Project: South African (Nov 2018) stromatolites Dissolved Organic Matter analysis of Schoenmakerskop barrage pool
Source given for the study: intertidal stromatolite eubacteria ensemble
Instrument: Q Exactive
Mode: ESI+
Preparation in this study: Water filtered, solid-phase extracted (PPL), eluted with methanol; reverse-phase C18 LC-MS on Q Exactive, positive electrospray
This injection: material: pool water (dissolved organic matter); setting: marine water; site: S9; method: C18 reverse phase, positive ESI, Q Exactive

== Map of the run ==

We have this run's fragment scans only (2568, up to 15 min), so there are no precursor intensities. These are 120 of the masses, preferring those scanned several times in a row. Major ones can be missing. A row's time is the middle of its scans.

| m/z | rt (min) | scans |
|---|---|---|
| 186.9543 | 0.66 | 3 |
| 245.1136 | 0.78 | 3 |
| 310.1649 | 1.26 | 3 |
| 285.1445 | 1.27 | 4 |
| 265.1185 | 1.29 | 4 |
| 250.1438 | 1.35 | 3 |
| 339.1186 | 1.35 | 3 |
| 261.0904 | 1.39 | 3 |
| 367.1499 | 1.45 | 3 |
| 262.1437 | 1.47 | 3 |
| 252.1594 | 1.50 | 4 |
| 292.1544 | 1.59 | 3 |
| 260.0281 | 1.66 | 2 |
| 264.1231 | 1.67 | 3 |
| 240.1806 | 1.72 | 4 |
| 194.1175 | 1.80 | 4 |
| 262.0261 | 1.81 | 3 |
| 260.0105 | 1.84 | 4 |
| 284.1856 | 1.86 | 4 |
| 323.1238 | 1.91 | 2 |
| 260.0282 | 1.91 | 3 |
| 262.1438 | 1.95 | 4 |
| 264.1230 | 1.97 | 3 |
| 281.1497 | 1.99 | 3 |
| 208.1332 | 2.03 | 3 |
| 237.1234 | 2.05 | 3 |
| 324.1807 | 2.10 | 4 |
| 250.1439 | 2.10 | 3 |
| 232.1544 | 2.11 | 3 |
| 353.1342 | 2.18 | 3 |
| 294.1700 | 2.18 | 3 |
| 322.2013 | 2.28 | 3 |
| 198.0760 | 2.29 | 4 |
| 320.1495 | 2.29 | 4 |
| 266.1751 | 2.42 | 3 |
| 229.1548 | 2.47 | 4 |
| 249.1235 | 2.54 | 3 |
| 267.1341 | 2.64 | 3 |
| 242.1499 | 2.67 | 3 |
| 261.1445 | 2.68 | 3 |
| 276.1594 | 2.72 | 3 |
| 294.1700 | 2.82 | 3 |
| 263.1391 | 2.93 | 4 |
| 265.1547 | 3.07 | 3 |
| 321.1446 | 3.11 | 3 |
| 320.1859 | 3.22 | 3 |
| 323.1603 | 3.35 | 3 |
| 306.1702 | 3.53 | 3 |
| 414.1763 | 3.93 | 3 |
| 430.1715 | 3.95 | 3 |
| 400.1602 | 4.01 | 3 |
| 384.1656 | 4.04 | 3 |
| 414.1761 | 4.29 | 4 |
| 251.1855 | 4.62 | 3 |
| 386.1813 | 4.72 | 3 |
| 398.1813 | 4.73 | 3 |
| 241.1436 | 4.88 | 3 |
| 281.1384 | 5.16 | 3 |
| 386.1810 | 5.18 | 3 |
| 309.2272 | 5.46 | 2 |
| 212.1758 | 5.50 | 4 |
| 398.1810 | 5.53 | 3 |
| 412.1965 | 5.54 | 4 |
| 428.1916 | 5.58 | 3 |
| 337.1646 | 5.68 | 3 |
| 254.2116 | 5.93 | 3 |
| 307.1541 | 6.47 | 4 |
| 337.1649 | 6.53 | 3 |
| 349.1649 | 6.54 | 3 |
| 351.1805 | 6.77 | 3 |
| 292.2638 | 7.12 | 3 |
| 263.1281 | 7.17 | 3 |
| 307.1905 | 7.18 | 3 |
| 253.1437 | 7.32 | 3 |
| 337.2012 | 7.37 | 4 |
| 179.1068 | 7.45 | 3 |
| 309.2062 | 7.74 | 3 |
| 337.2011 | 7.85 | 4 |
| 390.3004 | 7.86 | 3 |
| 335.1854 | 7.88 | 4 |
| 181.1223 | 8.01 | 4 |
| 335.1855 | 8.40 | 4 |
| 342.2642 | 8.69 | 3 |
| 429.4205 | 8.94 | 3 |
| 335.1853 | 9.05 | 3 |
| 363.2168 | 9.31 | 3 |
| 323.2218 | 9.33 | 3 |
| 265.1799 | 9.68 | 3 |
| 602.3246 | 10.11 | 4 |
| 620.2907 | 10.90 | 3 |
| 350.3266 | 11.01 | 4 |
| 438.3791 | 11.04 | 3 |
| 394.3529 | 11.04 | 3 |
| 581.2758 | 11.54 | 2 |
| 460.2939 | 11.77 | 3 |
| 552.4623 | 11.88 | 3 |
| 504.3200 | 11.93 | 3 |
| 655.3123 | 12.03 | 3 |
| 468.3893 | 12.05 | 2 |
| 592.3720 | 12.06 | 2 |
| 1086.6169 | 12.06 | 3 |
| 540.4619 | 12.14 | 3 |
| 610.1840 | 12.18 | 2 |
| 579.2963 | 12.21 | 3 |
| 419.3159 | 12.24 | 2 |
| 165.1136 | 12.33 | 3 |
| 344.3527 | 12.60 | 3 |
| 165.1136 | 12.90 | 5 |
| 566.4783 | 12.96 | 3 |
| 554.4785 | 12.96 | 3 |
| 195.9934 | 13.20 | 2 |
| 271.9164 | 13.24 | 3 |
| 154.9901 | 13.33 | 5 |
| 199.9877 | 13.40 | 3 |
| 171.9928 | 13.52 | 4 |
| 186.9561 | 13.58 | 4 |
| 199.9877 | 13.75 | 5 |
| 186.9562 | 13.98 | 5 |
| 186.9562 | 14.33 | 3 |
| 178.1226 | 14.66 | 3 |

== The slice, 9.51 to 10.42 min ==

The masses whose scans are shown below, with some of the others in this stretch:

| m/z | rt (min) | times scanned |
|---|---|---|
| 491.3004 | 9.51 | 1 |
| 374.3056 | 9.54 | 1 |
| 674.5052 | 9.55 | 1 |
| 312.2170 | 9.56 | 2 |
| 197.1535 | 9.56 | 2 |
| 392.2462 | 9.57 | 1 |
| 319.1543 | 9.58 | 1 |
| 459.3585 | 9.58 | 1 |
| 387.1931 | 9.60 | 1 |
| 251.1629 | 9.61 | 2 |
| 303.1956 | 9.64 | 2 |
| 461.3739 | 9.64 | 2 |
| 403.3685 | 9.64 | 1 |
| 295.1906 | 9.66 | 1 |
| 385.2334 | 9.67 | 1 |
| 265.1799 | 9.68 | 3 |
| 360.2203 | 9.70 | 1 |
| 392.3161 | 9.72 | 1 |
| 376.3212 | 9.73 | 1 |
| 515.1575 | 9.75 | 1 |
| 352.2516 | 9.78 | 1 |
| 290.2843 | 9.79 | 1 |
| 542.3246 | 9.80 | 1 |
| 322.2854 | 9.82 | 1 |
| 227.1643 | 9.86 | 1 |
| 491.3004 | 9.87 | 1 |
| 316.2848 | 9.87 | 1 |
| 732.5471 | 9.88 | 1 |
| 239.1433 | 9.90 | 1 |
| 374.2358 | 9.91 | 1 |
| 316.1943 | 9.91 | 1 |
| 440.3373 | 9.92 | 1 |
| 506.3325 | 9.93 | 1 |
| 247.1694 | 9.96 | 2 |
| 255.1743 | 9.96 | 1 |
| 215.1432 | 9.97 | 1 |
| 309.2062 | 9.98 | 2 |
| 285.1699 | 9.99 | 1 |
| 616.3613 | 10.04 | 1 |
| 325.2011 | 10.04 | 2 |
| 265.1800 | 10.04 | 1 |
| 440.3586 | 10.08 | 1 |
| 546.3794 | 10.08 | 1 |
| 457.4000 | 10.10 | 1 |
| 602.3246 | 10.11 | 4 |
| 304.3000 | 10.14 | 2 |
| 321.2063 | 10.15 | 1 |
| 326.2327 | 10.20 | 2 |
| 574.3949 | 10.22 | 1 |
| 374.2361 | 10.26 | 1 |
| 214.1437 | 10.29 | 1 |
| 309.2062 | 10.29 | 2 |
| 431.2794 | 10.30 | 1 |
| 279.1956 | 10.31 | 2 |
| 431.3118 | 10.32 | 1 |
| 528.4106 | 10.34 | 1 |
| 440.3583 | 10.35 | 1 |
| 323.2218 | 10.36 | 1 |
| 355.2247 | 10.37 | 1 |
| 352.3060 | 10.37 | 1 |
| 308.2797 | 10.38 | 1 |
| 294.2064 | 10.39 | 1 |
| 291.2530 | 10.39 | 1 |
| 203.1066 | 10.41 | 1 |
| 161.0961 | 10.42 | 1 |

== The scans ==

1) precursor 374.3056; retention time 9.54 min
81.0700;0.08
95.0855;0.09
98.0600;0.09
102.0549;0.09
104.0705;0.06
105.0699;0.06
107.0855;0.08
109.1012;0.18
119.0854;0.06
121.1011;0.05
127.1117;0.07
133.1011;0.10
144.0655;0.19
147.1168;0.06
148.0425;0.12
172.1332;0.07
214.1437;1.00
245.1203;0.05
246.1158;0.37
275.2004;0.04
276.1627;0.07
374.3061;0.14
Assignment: Tentative composition C24H40NO2+. This scan alone may not settle the call. Much of the strong signal is not assigned to this ion.

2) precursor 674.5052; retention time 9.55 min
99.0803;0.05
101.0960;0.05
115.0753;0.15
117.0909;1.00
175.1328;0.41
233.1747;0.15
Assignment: Fragments: 233.1747 C12H25O4+, 175.1328 C9H19O3+, 117.0909 C6H13O2+, 115.0753 C6H11O2+, 101.0960 C6H13O+, 99.0803 C6H11O+. [M+NH4]+ of C33H68O12, probably PPG (11), CC(O)COC(C)COC(C)COC(C)COC(C)COC(C)COC(C)COC(C)COC(C)COC(C)COC(C)CO. (p = 0.71).
Ranked candidates for C33H68O12 [M+NH4]+: 0.71 PPG (11), CC(O)COC(C)COC(C)COC(C)COC(C)COC(C)COC(C)COC(C)COC(C)COC(C)COC(C)CO | 0.29 none of these

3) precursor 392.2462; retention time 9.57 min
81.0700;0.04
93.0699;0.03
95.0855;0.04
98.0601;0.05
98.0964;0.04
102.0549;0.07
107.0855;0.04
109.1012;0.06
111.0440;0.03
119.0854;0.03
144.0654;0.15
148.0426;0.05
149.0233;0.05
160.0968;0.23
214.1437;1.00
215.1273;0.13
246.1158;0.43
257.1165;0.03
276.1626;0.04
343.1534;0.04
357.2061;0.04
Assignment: Tentative composition C19H38NO5S+. This ion alone may not settle the call. (p = 0.69)

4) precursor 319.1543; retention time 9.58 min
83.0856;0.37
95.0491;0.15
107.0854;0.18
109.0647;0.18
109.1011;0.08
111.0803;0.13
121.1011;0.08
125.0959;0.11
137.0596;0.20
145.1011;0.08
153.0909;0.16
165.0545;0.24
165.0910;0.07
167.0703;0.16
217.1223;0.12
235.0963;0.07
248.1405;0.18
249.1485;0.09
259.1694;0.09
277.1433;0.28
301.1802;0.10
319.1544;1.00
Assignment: Losses from the precursor: C2H2O to 277.1433. Assigned ions: 277.1433 C16H21O4+, 165.0545 C9H9O3+, 137.0596 C8H9O2+, 83.0856 C6H11+. C18H23O5+; most likely C18H22O5 as [M+H]+. No structure assigned. (p = 0.85)

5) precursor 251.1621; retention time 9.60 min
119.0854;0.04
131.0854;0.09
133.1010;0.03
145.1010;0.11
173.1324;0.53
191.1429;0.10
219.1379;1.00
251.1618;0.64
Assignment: Ion formula C13H24NaO3+; adduct and structure open. This ion alone may not settle the call.

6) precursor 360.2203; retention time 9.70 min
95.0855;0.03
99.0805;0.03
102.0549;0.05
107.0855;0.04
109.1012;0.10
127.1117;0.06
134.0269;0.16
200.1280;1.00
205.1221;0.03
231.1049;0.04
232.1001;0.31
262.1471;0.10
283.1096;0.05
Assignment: Tentative composition C18H34NO4S+. (p = 0.67)

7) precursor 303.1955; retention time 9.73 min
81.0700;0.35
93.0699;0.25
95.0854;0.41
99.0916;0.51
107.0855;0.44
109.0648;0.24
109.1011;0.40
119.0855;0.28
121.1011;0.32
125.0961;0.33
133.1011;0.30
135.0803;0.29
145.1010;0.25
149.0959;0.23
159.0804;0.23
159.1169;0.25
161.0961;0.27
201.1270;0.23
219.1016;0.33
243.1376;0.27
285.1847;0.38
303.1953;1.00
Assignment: Losses from the precursor: H2O to 285.1847. Assigned ions: 285.1847 C19H25O2+, 125.0961 C8H13O+, 109.1011 C8H13+, 107.0855 C8H11+, 95.0854 C7H11+, 81.0700 C6H9+. Ion formula C19H27O3+; adduct and structure open. (p = 1.00)

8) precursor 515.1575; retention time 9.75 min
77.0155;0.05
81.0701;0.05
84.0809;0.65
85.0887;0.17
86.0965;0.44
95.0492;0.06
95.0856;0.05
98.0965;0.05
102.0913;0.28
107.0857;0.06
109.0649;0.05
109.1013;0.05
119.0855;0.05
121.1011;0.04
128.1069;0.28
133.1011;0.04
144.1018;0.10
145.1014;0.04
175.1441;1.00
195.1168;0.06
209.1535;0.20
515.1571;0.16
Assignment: Low-mass fragments fit 144.1018 C7H14NO2+, 128.1069 C7H14NO+, 102.0913 C5H12NO+, 86.0965 C5H12N+, 84.0809 C5H10N+.

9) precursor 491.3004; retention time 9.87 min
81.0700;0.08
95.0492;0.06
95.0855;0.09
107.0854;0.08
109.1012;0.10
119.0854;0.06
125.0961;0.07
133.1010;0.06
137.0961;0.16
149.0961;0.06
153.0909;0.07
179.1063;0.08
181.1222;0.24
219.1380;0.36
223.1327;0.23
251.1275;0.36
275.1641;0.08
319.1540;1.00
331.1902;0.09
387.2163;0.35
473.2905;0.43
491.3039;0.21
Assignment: Losses from the precursor: H2O to 473.2905. Tentative composition C28H43O7+. This scan alone may not settle the call. (p = 0.89)

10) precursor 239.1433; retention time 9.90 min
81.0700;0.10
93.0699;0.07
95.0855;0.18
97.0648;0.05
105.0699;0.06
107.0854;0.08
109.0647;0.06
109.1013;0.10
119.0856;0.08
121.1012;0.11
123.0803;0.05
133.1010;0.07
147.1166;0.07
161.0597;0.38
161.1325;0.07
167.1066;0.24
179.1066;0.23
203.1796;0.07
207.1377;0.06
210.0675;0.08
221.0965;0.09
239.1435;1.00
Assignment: Peaks explained: 121.1012 C9H13+, 95.0855 C7H11+. Tentative composition C17H19O+.

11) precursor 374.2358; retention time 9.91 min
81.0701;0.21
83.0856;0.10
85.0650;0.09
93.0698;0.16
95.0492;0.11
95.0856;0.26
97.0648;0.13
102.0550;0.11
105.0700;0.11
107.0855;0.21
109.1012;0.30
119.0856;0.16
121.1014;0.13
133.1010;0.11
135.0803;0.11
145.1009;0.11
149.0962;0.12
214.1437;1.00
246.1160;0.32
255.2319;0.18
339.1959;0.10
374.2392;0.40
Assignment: Tentative composition C19H36NO4S+. (p = 0.53)

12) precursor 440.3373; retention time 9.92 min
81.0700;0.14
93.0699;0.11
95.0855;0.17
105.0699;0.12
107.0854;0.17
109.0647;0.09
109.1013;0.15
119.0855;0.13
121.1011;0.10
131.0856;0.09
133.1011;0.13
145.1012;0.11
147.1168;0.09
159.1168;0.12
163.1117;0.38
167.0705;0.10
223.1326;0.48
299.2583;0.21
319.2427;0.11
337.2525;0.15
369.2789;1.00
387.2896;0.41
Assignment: Likely Cholic Acid, Methyl Ester, COC(=O)CCC(C)C1CCC2C3C(O)CC4CC(O)CCC4(C)C3CC(O)C12C or a close isomer (C25H42O5, [M+NH4]+). (p = 0.76)

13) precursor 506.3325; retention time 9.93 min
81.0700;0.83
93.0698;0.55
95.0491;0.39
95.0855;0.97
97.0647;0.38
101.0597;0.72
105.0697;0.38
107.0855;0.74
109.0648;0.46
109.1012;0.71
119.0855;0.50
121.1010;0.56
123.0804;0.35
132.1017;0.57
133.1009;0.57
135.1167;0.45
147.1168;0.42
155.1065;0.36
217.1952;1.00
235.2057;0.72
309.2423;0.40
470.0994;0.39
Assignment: Tentative composition C25H48NO9+. (p = 0.82)

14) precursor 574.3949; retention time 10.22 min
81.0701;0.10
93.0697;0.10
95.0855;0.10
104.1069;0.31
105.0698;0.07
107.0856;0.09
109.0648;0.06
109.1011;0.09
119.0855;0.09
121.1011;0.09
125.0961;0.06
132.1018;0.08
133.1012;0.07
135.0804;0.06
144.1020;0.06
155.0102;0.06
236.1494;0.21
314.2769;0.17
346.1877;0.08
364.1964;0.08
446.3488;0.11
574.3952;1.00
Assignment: Tentative composition C30H56NO9+. (p = 0.82)

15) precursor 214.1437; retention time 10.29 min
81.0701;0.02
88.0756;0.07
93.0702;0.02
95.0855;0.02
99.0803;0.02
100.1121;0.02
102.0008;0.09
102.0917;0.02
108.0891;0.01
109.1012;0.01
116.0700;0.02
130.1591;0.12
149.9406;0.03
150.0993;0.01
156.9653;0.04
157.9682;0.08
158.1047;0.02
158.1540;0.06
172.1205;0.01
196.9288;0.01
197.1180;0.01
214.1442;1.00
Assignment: Losses from the precursor: NH3 to 197.1180. Fragment formulas: 158.1540 C9H20NO+, 130.1591 C8H20N+, 88.0756 C4H10NO+. C11H20NO3+; most likely C11H19NO3 as [M+H]+. No structure assigned. (p = 0.74).
Ranked candidates for C11H16O3 [M+NH4]+: 0.11 Loliolide, CC1(C)CC(O)CC2(C)OC(=O)C=C12 | 0.89 none of these

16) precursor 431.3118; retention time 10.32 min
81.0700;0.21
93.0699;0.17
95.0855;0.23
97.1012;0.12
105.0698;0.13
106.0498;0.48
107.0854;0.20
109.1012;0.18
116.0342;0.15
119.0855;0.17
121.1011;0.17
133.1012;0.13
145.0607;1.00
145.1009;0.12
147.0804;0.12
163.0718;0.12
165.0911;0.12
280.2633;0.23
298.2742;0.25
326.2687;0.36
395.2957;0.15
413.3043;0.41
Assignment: Fragment formulas: 145.0607 C5H9N2O3+, 106.0498 C3H8NO3+. C22H43N2O6+; most likely C22H42N2O6 as [M+H]+. No structure assigned. (p = 0.98)

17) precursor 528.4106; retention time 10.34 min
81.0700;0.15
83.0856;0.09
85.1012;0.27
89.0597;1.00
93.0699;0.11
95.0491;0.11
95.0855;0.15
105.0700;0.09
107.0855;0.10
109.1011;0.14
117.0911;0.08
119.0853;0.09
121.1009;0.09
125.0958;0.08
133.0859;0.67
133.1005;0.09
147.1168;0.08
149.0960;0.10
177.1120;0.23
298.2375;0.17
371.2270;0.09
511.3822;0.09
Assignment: Fragments: 177.1120 C8H17O4+, 133.0859 C6H13O3+, 95.0855 C7H11+, 89.0597 C4H9O2+, 85.1012 C6H13+, 81.0700 C6H9+. C26H58NO9+; most likely C26H54O9 as [M+NH4]+. No structure assigned. (p = 0.95).
Ranked candidates for C26H54O9 [M+NH4]+: 0.46 CCCCCCCCCCOCCOCCOCCOCCOCCOCCOCCOCCO | 0.05 CC(C)CCCCCCCOCCOCCOCCOCCOCCOCCOCCOCCO | 0.49 none of these

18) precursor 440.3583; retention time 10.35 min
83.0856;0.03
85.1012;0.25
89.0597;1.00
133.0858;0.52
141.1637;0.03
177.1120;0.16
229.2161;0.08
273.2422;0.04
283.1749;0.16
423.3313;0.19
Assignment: Fragment formulas: 133.0858 C6H13O3+, 89.0597 C4H9O2+. C22H50NO7+; most likely C22H46O7 as [M+NH4]+. No structure assigned. (p = 1.00).
Ranked candidates for C22H46O7 [M+NH4]+: 0.45 CCCCCCCCCCOCCOCCOCCOCCOCCOCCO | 0.06 CC(C)CCCCCCCOCCOCCOCCOCCOCCOCCO | 0.49 none of these

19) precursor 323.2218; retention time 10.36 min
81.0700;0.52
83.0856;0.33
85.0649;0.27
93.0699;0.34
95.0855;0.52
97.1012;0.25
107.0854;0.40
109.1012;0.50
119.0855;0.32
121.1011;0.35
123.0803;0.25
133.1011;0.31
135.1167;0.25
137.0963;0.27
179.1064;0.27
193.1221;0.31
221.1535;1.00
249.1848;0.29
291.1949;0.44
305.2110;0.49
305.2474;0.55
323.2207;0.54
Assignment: Losses from the precursor: H2O to 305.2110, CH4O to 291.1949. C19H31O4+; most likely C19H30O4 as [M+H]+. No structure assigned. (p = 0.81)

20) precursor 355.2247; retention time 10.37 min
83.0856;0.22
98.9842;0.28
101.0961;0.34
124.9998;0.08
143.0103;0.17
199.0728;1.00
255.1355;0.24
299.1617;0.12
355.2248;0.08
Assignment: C16H36O6P+; most likely C16H35O6P as [M+H]+. No structure assigned. (p = 0.99).
Ranked candidates for C16H35O6P [M+H]+: 0.22 CCCCOCCOP(=O)(OCCCC)OCCOCCCC (in silico) | 0.78 none of these

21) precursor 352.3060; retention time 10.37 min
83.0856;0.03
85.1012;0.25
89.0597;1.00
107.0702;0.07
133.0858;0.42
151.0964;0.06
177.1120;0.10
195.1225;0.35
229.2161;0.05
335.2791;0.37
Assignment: Fragments: 335.2791 C18H39O5+, 195.1225 C8H19O5+. C18H42NO5+; most likely C18H38O5 as [M+NH4]+. No structure assigned. (p = 0.99). Class: Organooxygen compounds.
Ranked candidates for C18H38O5 [M+NH4]+: 0.37 2-[2-[2-(2-decoxyethoxy)ethoxy]ethoxy]ethanol, CCCCCCCCCCOCCOCCOCCOCCO | 0.05 2-[2-[2-[2-(8-methylnonoxy)ethoxy]ethoxy]ethoxy]ethanol, CC(C)CCCCCCCOCCOCCOCCOCCO | 0.58 none of these

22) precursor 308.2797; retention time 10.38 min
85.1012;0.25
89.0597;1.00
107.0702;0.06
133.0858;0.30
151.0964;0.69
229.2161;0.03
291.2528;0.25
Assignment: Losses from the precursor: NH3 to 291.2528. Assigned product ions: 291.2528 C16H35O4+, 151.0964 C6H15O4+. [M+NH4]+ of C16H34O4; a weak lead is 2-[2-(2-decoxyethoxy)ethoxy]ethanol, CCCCCCCCCCOCCOCCOCCO or something close to it. (p = 0.56) Class: Organooxygen compounds.

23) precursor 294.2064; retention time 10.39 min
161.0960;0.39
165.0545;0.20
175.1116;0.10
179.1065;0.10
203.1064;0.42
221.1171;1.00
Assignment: Ion formula C17H28NO3+; adduct and structure open. (p = 1.00)

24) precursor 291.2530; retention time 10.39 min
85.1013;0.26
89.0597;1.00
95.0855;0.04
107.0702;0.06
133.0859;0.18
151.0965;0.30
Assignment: Elutes with scan 22, and the two masses fit one molecule, C16H34O4, as [M+NH4]+ there and [M+H]+ here. The ion is then C16H35O4+.

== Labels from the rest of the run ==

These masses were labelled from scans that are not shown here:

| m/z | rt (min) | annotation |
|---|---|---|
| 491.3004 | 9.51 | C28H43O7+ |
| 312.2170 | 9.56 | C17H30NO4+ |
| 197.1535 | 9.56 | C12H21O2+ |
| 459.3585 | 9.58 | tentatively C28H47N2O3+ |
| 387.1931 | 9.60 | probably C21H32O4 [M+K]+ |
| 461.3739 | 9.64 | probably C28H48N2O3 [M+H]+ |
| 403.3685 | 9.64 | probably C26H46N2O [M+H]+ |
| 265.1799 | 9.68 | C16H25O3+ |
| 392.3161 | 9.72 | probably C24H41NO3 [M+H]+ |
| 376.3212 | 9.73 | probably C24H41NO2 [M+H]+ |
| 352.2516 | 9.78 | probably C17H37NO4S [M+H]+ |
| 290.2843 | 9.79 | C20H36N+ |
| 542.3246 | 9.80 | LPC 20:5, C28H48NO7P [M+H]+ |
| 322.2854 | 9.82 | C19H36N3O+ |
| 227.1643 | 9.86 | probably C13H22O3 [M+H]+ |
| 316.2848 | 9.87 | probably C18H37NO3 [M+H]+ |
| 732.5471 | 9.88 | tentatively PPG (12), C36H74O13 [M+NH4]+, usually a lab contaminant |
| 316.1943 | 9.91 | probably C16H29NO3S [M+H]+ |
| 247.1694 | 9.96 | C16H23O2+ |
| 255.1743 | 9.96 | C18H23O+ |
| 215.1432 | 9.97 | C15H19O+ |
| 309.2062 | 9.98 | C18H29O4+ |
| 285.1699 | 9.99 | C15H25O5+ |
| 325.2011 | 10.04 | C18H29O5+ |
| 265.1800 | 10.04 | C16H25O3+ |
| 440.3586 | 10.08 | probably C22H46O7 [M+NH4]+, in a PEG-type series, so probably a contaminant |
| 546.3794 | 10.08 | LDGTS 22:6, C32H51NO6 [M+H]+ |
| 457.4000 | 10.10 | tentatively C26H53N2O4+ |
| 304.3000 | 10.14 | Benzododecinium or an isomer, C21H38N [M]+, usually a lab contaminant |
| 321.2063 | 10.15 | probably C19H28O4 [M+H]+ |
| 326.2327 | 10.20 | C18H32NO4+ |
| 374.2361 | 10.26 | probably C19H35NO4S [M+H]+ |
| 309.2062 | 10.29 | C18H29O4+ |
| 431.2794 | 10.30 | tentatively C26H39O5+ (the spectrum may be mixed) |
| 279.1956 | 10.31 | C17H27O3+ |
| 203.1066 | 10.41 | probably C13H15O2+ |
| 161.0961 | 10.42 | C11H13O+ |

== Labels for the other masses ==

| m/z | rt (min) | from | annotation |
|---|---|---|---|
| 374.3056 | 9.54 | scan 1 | tentatively C24H40NO2+ (the spectrum may be mixed) |
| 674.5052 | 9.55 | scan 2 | likely PPG (11), C33H68O12 [M+NH4]+, usually a lab contaminant |
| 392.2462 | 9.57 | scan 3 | tentatively C19H38NO5S+ |
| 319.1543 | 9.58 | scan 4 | probably C18H22O5 [M+H]+ |
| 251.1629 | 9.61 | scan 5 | probably C13H24NaO3+ |
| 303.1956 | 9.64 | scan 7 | C19H27O3+ |
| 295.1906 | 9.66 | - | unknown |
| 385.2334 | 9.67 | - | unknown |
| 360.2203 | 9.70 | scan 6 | tentatively C18H34NO4S+ |
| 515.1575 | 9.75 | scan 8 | unknown |
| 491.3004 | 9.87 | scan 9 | tentatively C28H43O7+ |
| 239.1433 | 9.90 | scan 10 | tentatively C17H19O+ |
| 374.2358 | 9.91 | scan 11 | tentatively C19H36NO4S+ |
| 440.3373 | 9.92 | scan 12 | likely Cholic Acid, Methyl Ester or an isomer, C25H42O5 [M+NH4]+ |
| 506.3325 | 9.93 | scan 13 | tentatively C25H48NO9+ |
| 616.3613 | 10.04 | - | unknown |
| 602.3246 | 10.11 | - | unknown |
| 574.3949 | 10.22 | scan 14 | tentatively C30H56NO9+ |
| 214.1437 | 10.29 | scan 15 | probably C11H19NO3 [M+H]+ |
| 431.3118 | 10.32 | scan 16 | probably C22H42N2O6 [M+H]+ |
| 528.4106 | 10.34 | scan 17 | probably C26H54O9 [M+NH4]+, in a PEG-type series, so probably a contaminant |
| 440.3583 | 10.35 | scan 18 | probably C22H46O7 [M+NH4]+, in a PEG-type series, so probably a contaminant |
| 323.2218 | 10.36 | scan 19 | probably C19H30O4 [M+H]+ |
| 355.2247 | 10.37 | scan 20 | probably C16H35O6P [M+H]+ |
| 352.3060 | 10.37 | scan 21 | probably C18H38O5 [M+NH4]+, in a PEG-type series, so probably a contaminant |
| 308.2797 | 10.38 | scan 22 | tentatively 2-[2-(2-decoxyethoxy)ethoxy]ethanol or an isomer, C16H34O4 [M+NH4]+, usually a lab contaminant |
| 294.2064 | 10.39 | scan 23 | C17H28NO3+ |
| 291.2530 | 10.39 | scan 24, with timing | probably [M+H]+ of the molecule that gives 308.2797 (tentatively 2-[2-(2-decoxyethoxy)ethoxy]ethanol or an isomer), usually a lab contaminant |

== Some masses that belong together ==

- At 10.38 min, 2 masses probably come from one molecule, tentatively 2-[2-(2-decoxyethoxy)ethoxy]ethanol or an isomer (C16H34O4), usually a lab contaminant: 308.2797 [M+NH4]+ and 291.2530 [M+H]+.